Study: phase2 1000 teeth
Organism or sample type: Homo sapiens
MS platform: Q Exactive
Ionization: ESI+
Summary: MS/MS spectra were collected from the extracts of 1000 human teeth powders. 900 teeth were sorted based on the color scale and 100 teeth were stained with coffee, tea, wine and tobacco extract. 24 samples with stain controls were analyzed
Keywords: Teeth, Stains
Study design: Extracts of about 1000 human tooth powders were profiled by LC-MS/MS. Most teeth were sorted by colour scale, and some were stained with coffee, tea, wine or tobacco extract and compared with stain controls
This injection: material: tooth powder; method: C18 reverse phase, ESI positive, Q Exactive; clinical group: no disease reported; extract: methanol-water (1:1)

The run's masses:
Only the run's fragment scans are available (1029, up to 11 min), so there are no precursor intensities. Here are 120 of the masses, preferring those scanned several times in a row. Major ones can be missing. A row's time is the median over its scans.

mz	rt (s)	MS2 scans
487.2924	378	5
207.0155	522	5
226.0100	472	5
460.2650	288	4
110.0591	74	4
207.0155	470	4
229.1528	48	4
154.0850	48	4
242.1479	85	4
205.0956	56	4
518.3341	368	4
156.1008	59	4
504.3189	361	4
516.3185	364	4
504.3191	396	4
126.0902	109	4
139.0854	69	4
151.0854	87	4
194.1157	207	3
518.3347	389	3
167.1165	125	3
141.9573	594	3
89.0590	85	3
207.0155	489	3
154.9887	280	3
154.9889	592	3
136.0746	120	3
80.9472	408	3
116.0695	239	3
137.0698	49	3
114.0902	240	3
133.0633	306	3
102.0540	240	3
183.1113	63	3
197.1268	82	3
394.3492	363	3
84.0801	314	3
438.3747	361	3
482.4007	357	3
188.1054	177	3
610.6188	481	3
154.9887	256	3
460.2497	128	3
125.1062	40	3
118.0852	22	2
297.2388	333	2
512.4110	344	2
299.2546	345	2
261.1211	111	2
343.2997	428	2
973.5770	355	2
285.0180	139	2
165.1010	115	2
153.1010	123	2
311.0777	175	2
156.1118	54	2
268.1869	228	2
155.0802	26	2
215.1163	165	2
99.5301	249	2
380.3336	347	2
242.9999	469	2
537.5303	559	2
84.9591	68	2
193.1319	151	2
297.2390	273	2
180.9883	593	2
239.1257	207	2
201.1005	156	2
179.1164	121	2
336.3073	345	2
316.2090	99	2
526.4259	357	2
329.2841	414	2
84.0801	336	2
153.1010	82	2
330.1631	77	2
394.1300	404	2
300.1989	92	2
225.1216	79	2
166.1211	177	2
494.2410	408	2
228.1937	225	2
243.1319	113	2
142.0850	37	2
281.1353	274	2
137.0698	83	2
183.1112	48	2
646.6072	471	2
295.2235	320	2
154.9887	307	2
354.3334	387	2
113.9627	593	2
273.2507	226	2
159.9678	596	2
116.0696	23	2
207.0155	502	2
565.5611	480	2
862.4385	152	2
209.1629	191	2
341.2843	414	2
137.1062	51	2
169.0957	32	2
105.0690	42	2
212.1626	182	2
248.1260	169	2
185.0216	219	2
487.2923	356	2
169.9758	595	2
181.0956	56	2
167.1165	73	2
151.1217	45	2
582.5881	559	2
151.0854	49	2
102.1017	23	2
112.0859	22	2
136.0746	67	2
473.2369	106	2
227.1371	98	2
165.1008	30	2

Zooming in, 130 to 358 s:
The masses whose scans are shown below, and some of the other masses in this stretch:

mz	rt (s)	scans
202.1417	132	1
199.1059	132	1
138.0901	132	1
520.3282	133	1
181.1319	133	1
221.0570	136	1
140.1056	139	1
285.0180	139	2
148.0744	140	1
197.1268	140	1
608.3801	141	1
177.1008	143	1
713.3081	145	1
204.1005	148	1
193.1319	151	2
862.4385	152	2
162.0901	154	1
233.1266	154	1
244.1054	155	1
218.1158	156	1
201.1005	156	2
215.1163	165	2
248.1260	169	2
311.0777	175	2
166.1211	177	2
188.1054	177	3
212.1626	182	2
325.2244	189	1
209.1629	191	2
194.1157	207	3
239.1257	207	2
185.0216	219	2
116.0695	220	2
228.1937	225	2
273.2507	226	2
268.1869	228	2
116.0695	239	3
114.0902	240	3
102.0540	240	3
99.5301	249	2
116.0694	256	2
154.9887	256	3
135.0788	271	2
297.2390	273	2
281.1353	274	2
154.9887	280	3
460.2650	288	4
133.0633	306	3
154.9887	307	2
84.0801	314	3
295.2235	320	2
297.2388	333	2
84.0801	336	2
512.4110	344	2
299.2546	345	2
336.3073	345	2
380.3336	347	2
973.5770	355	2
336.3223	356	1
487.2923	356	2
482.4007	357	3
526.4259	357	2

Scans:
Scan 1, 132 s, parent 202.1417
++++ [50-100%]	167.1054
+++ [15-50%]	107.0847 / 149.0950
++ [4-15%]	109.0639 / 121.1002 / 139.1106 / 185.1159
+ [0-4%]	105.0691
C10H20NO3+; most likely C10H16O3 as [M+NH4]+. No structure assigned. Confidence 0.99.
Structure candidates for C10H16O3 [M+NH4]+, most likely first:
  CC(=O)CCCCC1CCC(=O)O1 (in silico): 0.17
  CC(=O)CCC1CC(=O)OC1(C)C: 0.03
  6,6-dimethyl-5-(2-oxopropyl)oxan-2-one, CC(=O)CC1CCC(=O)OC1(C)C: 0.03
  not listed: 0.77
Annotated peaks:
  107.0847: C8H11+
  109.0639: C7H9O+
  121.1002: C9H13+
  139.1106: C9H15O+ (CH5NO2 lost)
  149.0950: C10H13O+ (2 H2O + NH3 lost)
  167.1054: C10H15O2+ (H2O + NH3 lost)
  185.1159: C10H17O3+ (NH3 lost)

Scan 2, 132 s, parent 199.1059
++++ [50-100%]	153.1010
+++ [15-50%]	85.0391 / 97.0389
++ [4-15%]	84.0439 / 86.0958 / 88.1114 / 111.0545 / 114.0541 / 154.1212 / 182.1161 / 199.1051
C9H15N2O3+; most likely C9H14N2O3 as [M+H]+. No structure assigned. Confidence 0.96.
Structure candidates for C9H14N2O3 [M+H]+, most likely first:
  2-[(2-isocyanoacetyl)amino]-4-methylpentanoic acid, [C-]#[N+]CC(=O)NC(CC(C)C)C(=O)O: 0.25
  4-methyl-2-(2-oxo-1H-imidazol-3-yl)pentanoic acid, CC(C)CC(C(=O)O)n1cc[nH]c1=O: 0.07
  not listed: 0.68
Annotated peaks:
  84.0439: C4H6NO+
  85.0391: C3H5N2O+
  86.0958: C5H12N+
  97.0389: C4H5N2O+
  111.0545: C5H7N2O+ (C4H8O2 lost)
  114.0541: C5H8NO2+ (C4H7NO lost)
  153.1010: C8H13N2O+ (CH2O2 lost)
  199.1051: C9H15N2O3+ (precursor)

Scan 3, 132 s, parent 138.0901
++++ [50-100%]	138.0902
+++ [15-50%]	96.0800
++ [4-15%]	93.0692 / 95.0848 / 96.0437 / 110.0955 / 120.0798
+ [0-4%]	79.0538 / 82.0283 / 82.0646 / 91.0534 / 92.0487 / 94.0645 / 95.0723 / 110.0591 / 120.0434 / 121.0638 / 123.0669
Composition C8H12NO+; not identified further. Confidence 1.00.
Structure candidates for C8H11NO [M+H]+, most likely first:
  1-prop-2-enyl-3,4-dihydropyridin-2-one, C=CCN1C=CCCC1=O: 0.06
  5-methylidene-1-prop-2-enylpyrrolidin-2-one, C=CCN1C(=C)CCC1=O: 0.05
  not listed: 0.89
Annotated peaks:
  79.0538: C6H7+ (C2H5NO lost)
  82.0283: C4H4NO+ (C4H8 lost)
  82.0646: C5H8N+ (C3H4O lost)
  91.0534: C7H7+ (CH5NO lost)
  92.0487: C6H6N+ (C2H6O lost)
  93.0692: C7H9+ (CH3NO lost)
  94.0645: C6H8N+ (C2H4O lost)
  95.0848: C7H11+ (HNCO lost)
  96.0437: C5H6NO+ (C3H6 lost)
  96.0800: C6H10N+ (C2H2O lost)
  110.0591: C6H8NO+ (C2H4 lost)
  110.0955: C7H12N+ (CO lost)
  120.0798: C8H10N+ (H2O lost)
  121.0638: C8H9O+ (NH3 lost)
  138.0902: C8H12NO+ (precursor)

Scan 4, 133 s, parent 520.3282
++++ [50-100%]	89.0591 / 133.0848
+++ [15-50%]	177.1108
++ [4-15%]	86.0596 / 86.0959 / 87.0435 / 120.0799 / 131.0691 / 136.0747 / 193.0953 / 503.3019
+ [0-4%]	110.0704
Composition C22H50NO12+; not identified further. Confidence 0.98. Likely class: Organooxygen compounds.
Annotated peaks:
  87.0435: C4H7O2+
  89.0591: C4H9O2+
  131.0691: C6H11O3+
  133.0848: C6H13O3+
  177.1108: C8H17O4+
  503.3019: C22H47O12+ (NH3 lost)

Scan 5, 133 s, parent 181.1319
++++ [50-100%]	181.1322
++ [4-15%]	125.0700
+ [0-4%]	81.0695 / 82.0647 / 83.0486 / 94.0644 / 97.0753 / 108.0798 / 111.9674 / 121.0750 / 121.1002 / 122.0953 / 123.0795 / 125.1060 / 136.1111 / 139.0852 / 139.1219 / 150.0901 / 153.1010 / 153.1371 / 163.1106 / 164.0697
Composition C10H17N2O+; not identified further. Confidence 0.99.
Annotated peaks:
  81.0695: C6H9+
  82.0647: C5H8N+ (C5H9NO lost)
  83.0486: C5H7O+ (C5H10N2 lost)
  94.0644: C6H8N+ (C4H9NO lost)
  97.0753: C5H9N2+ (C5H8O lost)
  108.0798: C7H10N+ (C3H7NO lost)
  121.0750: C7H9N2+ (C3H8O lost)
  121.1002: C9H13+ (CH4N2O lost)
  122.0953: C8H12N+ (C2H5NO lost)
  123.0795: C8H11O+ (C2H6N2 lost)
  125.0700: C6H9N2O+ (C4H8 lost)
  125.1060: C7H13N2+ (C3H4O lost)
  136.1111: C9H14N+ (CH3NO lost)
  139.0852: C7H11N2O+ (C3H6 lost)
  139.1219: C8H15N2+ (C2H2O lost)
  150.0901: C9H12NO+ (CH5N lost)
  153.1010: C8H13N2O+ (C2H4 lost)
  153.1371: C9H17N2+ (CO lost)
  181.1322: C10H17N2O+ (precursor)

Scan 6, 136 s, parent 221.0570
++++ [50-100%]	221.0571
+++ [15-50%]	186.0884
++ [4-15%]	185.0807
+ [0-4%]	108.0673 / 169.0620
C10H10ClN4+; most likely C10H9ClN4 as [M+H]+. No structure assigned. Confidence 0.98.
Structure candidates for C10H9ClN4 [M+H]+, most likely first:
  4-N-(6-chloropyridazin-3-yl)benzene-1,4-diamine, Nc1ccc(Nc2ccc(Cl)nn2)cc1: 0.23
  4-N-(5-chloropyrimidin-2-yl)benzene-1,4-diamine, Nc1ccc(Nc2ncc(Cl)cn2)cc1: 0.04
  Nc1ccc(Nc2nccc(Cl)n2)cc1 (in silico): 0.03
  not listed: 0.70
Annotated peaks:
  185.0807: C10H9N4+ (HCl lost)
  186.0884: C10H10N4+•
  221.0571: C10H10ClN4+ (precursor)

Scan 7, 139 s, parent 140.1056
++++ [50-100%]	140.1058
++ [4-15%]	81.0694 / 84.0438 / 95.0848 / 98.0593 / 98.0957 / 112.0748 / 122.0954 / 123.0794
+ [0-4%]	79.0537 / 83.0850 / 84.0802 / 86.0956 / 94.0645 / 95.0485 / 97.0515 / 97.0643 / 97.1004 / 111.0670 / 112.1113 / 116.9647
Composition C8H14NO+; not identified further. Confidence 1.00.
Annotated peaks:
  79.0537: C6H7+ (C2H7NO lost)
  81.0694: C6H9+ (C2H5NO lost)
  83.0850: C6H11+ (C2H3NO lost)
  84.0438: C4H6NO+ (C4H8 lost)
  84.0802: C5H10N+ (C3H4O lost)
  86.0956: C5H12N+ (C3H2O lost)
  94.0645: C6H8N+ (C2H6O lost)
  95.0485: C6H7O+ (C2H7N lost)
  95.0848: C7H11+ (CH3NO lost)
  97.0643: C6H9O+ (C2H5N lost)
  97.1004: C7H13+ (HNCO lost)
  98.0593: C5H8NO+ (C3H6 lost)
  98.0957: C6H12N+ (C2H2O lost)
  112.0748: C6H10NO+ (C2H4 lost)
  112.1113: C7H14N+ (CO lost)
  122.0954: C8H12N+ (H2O lost)
  123.0794: C8H11O+ (NH3 lost)
  140.1058: C8H14NO+ (precursor)

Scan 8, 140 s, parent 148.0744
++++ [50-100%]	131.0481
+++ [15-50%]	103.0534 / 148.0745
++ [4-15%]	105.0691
Composition C9H10NO+; not identified further. Confidence 1.00.
Annotated peaks:
  103.0534: C8H7+ (CH3NO lost)
  105.0691: C8H9+ (HNCO lost)
  131.0481: C9H7O+ (NH3 lost)
  148.0745: C9H10NO+ (precursor)

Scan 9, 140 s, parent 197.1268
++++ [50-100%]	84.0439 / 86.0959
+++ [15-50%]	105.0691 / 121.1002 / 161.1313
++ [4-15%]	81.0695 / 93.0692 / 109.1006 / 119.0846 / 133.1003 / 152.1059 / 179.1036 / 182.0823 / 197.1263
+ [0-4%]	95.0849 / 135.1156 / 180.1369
Composition C10H17N2O2+; not identified further. Confidence 1.00.
Annotated peaks:
  81.0695: C6H9+
  84.0439: C4H6NO+
  86.0959: C5H12N+
  93.0692: C7H9+
  105.0691: C8H9+ (C2H8N2O2 lost)
  109.1006: C8H13+ (C2H4N2O2 lost)
  119.0846: C9H11+ (CH6N2O2 lost)
  121.1002: C9H13+ (CH4N2O2 lost)
  152.1059: C9H14NO+ (CH3NO lost)
  197.1263: C10H17N2O2+ (precursor)

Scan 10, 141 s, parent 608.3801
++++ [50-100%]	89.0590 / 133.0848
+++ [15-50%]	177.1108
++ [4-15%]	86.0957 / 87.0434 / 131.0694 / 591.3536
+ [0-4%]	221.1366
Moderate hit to HO-PEG13-OH, OCCOCCOCCOCCOCCOCCOCCOCCOCCOCCOCCOCCOCCO; C26H54O14 as [M+NH4]+. The formula is firmer than the structure.
Annotated peaks:
  87.0434: C4H7O2+
  89.0590: C4H9O2+
  133.0848: C6H13O3+
  177.1108: C8H17O4+
  221.1366: C10H21O5+
  591.3536: C26H55O14+ (NH3 lost)

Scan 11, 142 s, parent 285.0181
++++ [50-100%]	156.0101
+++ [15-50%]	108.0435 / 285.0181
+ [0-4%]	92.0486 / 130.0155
Putatively Sulfachloropyridazine (C10H9ClN4O2S, [M+H]+): Nc1ccc(S(=O)(=O)Nc2ccc(Cl)nn2)cc1.
Annotated peaks:
  92.0486: C6H6N+ (*c1ccc(N)cc1)
  108.0435: C6H6NO+
  130.0155: C4H5ClN3+ (*Nc1ccc(Cl)nn1)
  156.0101: C6H6NO2S+ (*S(=O)(=O)c1ccc(N)cc1)
  285.0181: C10H10ClN4O2S+ (precursor)

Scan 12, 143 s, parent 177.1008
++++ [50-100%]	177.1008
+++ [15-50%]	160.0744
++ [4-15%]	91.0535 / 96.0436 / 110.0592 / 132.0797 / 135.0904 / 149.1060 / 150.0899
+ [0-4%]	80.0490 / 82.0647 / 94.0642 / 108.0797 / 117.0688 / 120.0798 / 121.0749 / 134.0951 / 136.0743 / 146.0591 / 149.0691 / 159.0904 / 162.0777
C10H13N2O+; most likely C10H12N2O as [M+H]+. No structure assigned. Confidence 0.85.
Structure candidates for C10H12N2O [M+H]+, most likely first:
  cotinine, CN1C(=O)CCC1c1cccnc1: 0.14
  C=CC=CC=C1CNC(=C)NC1=O: 0.03
  3,4,5,6-tetrahydro-1H-pyrido[2,3-b]azocin-2-one, O=C1CCC2=C(N=CC=CCC2)N1: 0.03
  not listed: 0.80
Annotated peaks:
  80.0490: C5H6N+ (C5H7NO lost)
  82.0647: C5H8N+ (C5H5NO lost)
  91.0535: C7H7+ (C3H6N2O lost)
  94.0642: C6H8N+ (C4H5NO lost)
  96.0436: C5H6NO+ (C5H7N lost)
  108.0797: C7H10N+ (C3H3NO lost)
  110.0592: C6H8NO+ (C4H5N lost)
  117.0688: C9H9+ (CH4N2O lost)
  120.0798: C8H10N+ (C2H3NO lost)
  121.0749: C7H9N2+ (C3H4O lost)
  132.0797: C9H10N+ (CH3NO lost)
  134.0951: C9H12N+ (HNCO lost)
  135.0904: C8H11N2+ (C2H2O lost)
  136.0743: C8H10NO+ (C2H3N lost)
  146.0591: C9H8NO+ (CH5N lost)
  149.0691: C8H9N2O+ (C2H4 lost)
  149.1060: C9H13N2+ (CO lost)
  150.0899: C9H12NO+ (HCN lost)
  159.0904: C10H11N2+ (H2O lost)
  160.0744: C10H10NO+ (NH3 lost)
  177.1008: C10H13N2O+ (precursor)

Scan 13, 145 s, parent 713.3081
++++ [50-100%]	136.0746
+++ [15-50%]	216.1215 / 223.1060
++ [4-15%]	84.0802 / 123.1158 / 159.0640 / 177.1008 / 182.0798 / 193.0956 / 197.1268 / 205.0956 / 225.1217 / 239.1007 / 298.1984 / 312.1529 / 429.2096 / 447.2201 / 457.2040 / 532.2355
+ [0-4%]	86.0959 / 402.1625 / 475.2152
C34H45N6O11+; most likely C34H44N6O11 as [M+H]+. No structure assigned. Confidence 0.90.
Structure candidates for C34H44N6O11 [M+H]+, most likely first:
  CC(C)CC(NC(=O)C1CCC(=O)N1)C(=O)NC(CO)C(=O)NC(Cc1ccc(O)cc1)C(=O)NCC(=O)NC(Cc1ccc(O)cc1)C(=O)O (in silico): 0.14
  CCC(C)C(NC(=O)C1CCC(=O)N1)C(=O)NC(CO)C(=O)NC(Cc1ccc(O)cc1)C(=O)NCC(=O)NC(Cc1ccc(O)cc1)C(=O)O (in silico): 0.04
  not listed: 0.82
Annotated peaks:
  84.0802: C5H10N+
  123.1158: C9H15+
  136.0746: C8H10NO+
  159.0640: C7H11O4+
  177.1008: C10H13N2O+
  182.0798: C9H12NO3+
  193.0956: C10H13N2O2+
  197.1268: C10H17N2O2+
  205.0956: C11H13N2O2+
  216.1215: C10H18NO4+
  223.1060: C11H15N2O3+
  225.1217: C11H17N2O3+
  239.1007: C11H15N2O4+
  298.1984: C16H28NO4+
  312.1529: C14H22N3O5+
  532.2355: C25H34N5O8+

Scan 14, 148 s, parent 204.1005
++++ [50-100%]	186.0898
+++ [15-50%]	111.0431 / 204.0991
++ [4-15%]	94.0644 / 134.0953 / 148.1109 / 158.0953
C12H14NO2+; most likely C12H13NO2 as [M+H]+. No structure assigned. Confidence 0.85.
Annotated peaks:
  94.0644: C6H8N+
  111.0431: C6H7O2+ (C6H7N lost)
  134.0953: C9H12N+ (C3H2O2 lost)
  148.1109: C10H14N+ (C2O2 lost)
  158.0953: C11H12N+ (CH2O2 lost)
  186.0898: C12H12NO+ (H2O lost)
  204.0991: C12H14NO2+ (precursor)

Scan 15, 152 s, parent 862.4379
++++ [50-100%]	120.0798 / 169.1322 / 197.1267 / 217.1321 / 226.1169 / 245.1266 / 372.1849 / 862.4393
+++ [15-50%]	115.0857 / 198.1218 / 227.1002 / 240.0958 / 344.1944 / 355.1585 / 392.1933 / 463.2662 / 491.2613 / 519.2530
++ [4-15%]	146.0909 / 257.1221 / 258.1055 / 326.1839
C43H60N9O10+; most likely C43H59N9O10 as [M+H]+. No structure assigned. Confidence 0.94.
Structure candidates for C43H59N9O10 [M+H]+, most likely first:
  CC(C)C(N)C(=O)N1CCCC1C(=O)NC(Cc1ccccc1)C(=O)NC(Cc1ccccc1)C(=O)N1CCCC1C(=O)NC(CCC(N)=O)C(=O)NC(CCC(N)=O)C(=O)O (in silico): 0.21
  not listed: 0.79
Annotated peaks:
  115.0857: C5H11N2O+
  120.0798: C8H10N+
  146.0909: C5H12N3O2+
  169.1322: C9H17N2O+
  197.1267: C10H17N2O2+
  198.1218: C9H16N3O2+
  217.1321: C13H17N2O+
  226.1169: C10H16N3O3+
  227.1002: C10H15N2O4+
  240.0958: C10H14N3O4+
  245.1266: C14H17N2O2+
  258.1055: C10H16N3O5+
  326.1839: C19H24N3O2+
  344.1944: C19H26N3O3+
  392.1933: C23H26N3O3+
  862.4393: C43H60N9O10+ (precursor)

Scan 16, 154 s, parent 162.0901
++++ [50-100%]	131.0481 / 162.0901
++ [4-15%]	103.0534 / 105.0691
Composition C10H12NO+; not identified further. Confidence 1.00.
Annotated peaks:
  103.0534: C8H7+ (C2H5NO lost)
  105.0691: C8H9+ (C2H3NO lost)
  131.0481: C9H7O+ (CH5N lost)
  162.0901: C10H12NO+ (precursor)

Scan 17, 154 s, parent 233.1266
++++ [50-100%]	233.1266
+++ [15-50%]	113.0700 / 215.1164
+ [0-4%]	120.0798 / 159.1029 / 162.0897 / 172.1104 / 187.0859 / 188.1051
C13H17N2O2+; most likely C13H16N2O2 as [M+H]+. No structure assigned. Confidence 0.73.
Annotated peaks:
  113.0700: C5H9N2O+
  120.0798: C8H10N+
  162.0897: C10H12NO+ (C3H5NO lost)
  172.1104: C12H14N+ (CH3NO2 lost)
  188.1051: C12H14NO+ (CH3NO lost)
  215.1164: C13H15N2O+ (H2O lost)
  233.1266: C13H17N2O2+ (precursor)

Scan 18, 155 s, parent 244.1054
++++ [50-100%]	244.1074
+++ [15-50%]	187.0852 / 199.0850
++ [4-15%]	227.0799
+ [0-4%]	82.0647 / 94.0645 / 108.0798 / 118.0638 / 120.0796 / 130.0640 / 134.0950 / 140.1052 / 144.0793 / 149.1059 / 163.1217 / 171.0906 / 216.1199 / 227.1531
C13H14N3O2+; most likely C13H13N3O2 as [M+H]+. No structure assigned. Confidence 0.76.
Annotated peaks:
  94.0645: C6H8N+
  108.0798: C7H10N+
  120.0796: C8H10N+
  130.0640: C9H8N+
  171.0906: C11H11N2+ (C2H3NO2 lost)
  187.0852: C11H11N2O+ (C2H3NO lost)
  199.0850: C12H11N2O+ (CH3NO lost)
  227.0799: C13H11N2O2+ (NH3 lost)
  244.1074: C13H14N3O2+ (precursor)

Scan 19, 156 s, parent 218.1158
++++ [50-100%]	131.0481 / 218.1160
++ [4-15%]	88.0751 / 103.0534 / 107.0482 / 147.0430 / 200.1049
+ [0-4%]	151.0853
C13H16NO2+; most likely C13H15NO2 as [M+H]+. No structure assigned. Confidence 0.74.
Structure candidates for C13H15NO2 [M+H]+, most likely first:
  1-morpholin-4-yl-3-phenylprop-2-en-1-one, O=C(C=Cc1ccccc1)N1CCOCC1: 0.45
  not listed: 0.55
Annotated peaks:
  88.0751: C4H10NO+
  103.0534: C8H7+
  107.0482: C7H7O+
  131.0481: C9H7O+ (C4H9NO lost)
  147.0430: C9H7O2+ (C4H9N lost)
  200.1049: C13H14NO+ (H2O lost)
  218.1160: C13H16NO2+ (precursor)

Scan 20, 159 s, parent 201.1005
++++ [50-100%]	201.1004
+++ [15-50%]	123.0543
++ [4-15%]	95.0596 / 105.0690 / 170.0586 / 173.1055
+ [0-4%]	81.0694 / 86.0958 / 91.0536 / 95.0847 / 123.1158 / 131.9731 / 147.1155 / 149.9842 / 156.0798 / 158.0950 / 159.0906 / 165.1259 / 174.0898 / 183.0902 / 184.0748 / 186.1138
Composition C12H13N2O+; not identified further. Confidence 0.99.
Annotated peaks:
  81.0694: C6H9+
  91.0536: C7H7+
  95.0596: C5H7N2+
  105.0690: C8H9+ (C4H4N2O lost)
  123.0543: C6H7N2O+ (C6H6 lost)
  156.0798: C11H10N+ (CH3NO lost)
  158.0950: C11H12N+ (HNCO lost)
  159.0906: C10H11N2+ (C2H2O lost)
  170.0586: C11H8NO+ (CH5N lost)
  173.1055: C11H13N2+ (CO lost)
  174.0898: C11H12NO+ (HCN lost)
  183.0902: C12H11N2+ (H2O lost)
  184.0748: C12H10NO+ (NH3 lost)
  201.1004: C12H13N2O+ (precursor)

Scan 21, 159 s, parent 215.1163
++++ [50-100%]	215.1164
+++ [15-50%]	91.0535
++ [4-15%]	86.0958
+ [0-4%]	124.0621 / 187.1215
C13H15N2O+; most likely C13H14N2O as [M+H]+. No structure assigned. Confidence 0.74.
Annotated peaks:
  91.0535: C7H7+
  187.1215: C12H15N2+ (CO lost)
  215.1164: C13H15N2O+ (precursor)

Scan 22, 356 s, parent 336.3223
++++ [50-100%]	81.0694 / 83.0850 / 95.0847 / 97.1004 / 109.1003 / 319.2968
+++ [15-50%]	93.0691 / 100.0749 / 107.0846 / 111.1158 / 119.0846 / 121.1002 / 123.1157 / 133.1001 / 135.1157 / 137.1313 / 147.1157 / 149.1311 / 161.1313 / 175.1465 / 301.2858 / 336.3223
C22H42NO+; most likely C22H41NO as [M+H]+. No structure assigned. Confidence 0.95.
Annotated peaks:
  81.0694: C6H9+
  83.0850: C6H11+
  93.0691: C7H9+
  95.0847: C7H11+
  97.1004: C7H13+
  100.0749: C5H10NO+
  107.0846: C8H11+
  109.1003: C8H13+
  111.1158: C8H15+
  119.0846: C9H11+
  121.1002: C9H13+
  123.1157: C9H15+
  133.1001: C10H13+
  135.1157: C10H15+
  137.1313: C10H17+
  147.1157: C11H15+
  149.1311: C11H17+
  161.1313: C12H17+
  175.1465: C13H19+
  301.2858: C22H37+ (H2O + NH3 lost)
  319.2968: C22H39O+ (NH3 lost)
  336.3223: C22H42NO+ (precursor)

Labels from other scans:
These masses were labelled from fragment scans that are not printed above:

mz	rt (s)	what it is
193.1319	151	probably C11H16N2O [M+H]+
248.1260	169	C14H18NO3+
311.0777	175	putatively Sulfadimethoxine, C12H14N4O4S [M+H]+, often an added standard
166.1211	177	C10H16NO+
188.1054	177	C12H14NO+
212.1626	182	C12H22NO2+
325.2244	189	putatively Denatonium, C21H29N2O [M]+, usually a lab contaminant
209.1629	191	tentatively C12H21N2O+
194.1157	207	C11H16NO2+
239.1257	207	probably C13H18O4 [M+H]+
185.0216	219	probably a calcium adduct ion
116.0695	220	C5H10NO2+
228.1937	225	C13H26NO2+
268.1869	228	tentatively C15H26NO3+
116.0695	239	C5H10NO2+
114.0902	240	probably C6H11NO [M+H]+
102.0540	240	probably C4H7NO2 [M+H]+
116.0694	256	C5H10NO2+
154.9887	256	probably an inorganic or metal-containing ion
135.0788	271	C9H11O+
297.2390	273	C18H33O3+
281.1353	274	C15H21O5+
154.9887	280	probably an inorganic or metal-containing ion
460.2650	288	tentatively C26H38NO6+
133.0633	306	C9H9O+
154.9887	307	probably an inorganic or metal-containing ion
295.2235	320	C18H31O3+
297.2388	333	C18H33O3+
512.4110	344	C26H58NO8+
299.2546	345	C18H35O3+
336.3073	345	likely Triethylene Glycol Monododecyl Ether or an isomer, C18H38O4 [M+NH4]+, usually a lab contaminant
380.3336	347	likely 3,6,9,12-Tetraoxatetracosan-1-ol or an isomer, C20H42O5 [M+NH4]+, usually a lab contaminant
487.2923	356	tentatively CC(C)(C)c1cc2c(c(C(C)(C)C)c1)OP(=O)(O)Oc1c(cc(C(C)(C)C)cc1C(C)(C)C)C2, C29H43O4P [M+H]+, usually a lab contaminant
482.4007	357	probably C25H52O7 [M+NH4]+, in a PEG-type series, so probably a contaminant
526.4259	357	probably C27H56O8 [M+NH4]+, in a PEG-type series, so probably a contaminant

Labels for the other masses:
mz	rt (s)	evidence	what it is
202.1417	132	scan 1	probably C10H16O3 [M+NH4]+
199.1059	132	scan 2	probably C9H14N2O3 [M+H]+
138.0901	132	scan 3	C8H12NO+
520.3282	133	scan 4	C22H50NO12+
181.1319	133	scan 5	C10H17N2O+
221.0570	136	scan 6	probably C10H9ClN4 [M+H]+
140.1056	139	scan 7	C8H14NO+
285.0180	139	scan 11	putatively Sulfachloropyridazine, C10H9ClN4O2S [M+H]+, often an added standard
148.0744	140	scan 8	C9H10NO+
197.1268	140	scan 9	C10H17N2O2+
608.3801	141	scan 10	tentatively HO-PEG13-OH or an isomer, C26H54O14 [M+NH4]+, usually a lab contaminant
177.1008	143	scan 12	probably C10H12N2O [M+H]+
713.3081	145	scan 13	probably C34H44N6O11 [M+H]+
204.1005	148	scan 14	probably C12H13NO2 [M+H]+
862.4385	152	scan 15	probably C43H59N9O10 [M+H]+
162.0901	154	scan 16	C10H12NO+
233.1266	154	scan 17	probably C13H16N2O2 [M+H]+
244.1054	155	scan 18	probably C13H13N3O2 [M+H]+
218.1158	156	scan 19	probably C13H15NO2 [M+H]+
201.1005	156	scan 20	C12H13N2O+
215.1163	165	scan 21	probably C13H14N2O [M+H]+
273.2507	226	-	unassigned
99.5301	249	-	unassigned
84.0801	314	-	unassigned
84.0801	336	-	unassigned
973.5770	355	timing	probably [2M+H]+ of the molecule that gives 487.2923 (C29H43O4P), usually a lab contaminant
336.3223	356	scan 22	probably C22H41NO [M+H]+

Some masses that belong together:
- At 356 s, 2 masses probably come from one molecule, tentatively CC(C)(C)c1cc2c(c(C(C)(C)C)c1)OP(=O)(O)Oc1c(cc(C(C)(C)C)cc1C(C)(C)C)C2 (C29H43O4P), usually a lab contaminant: 487.2923 [M+H]+ and 973.5770 [2M+H]+.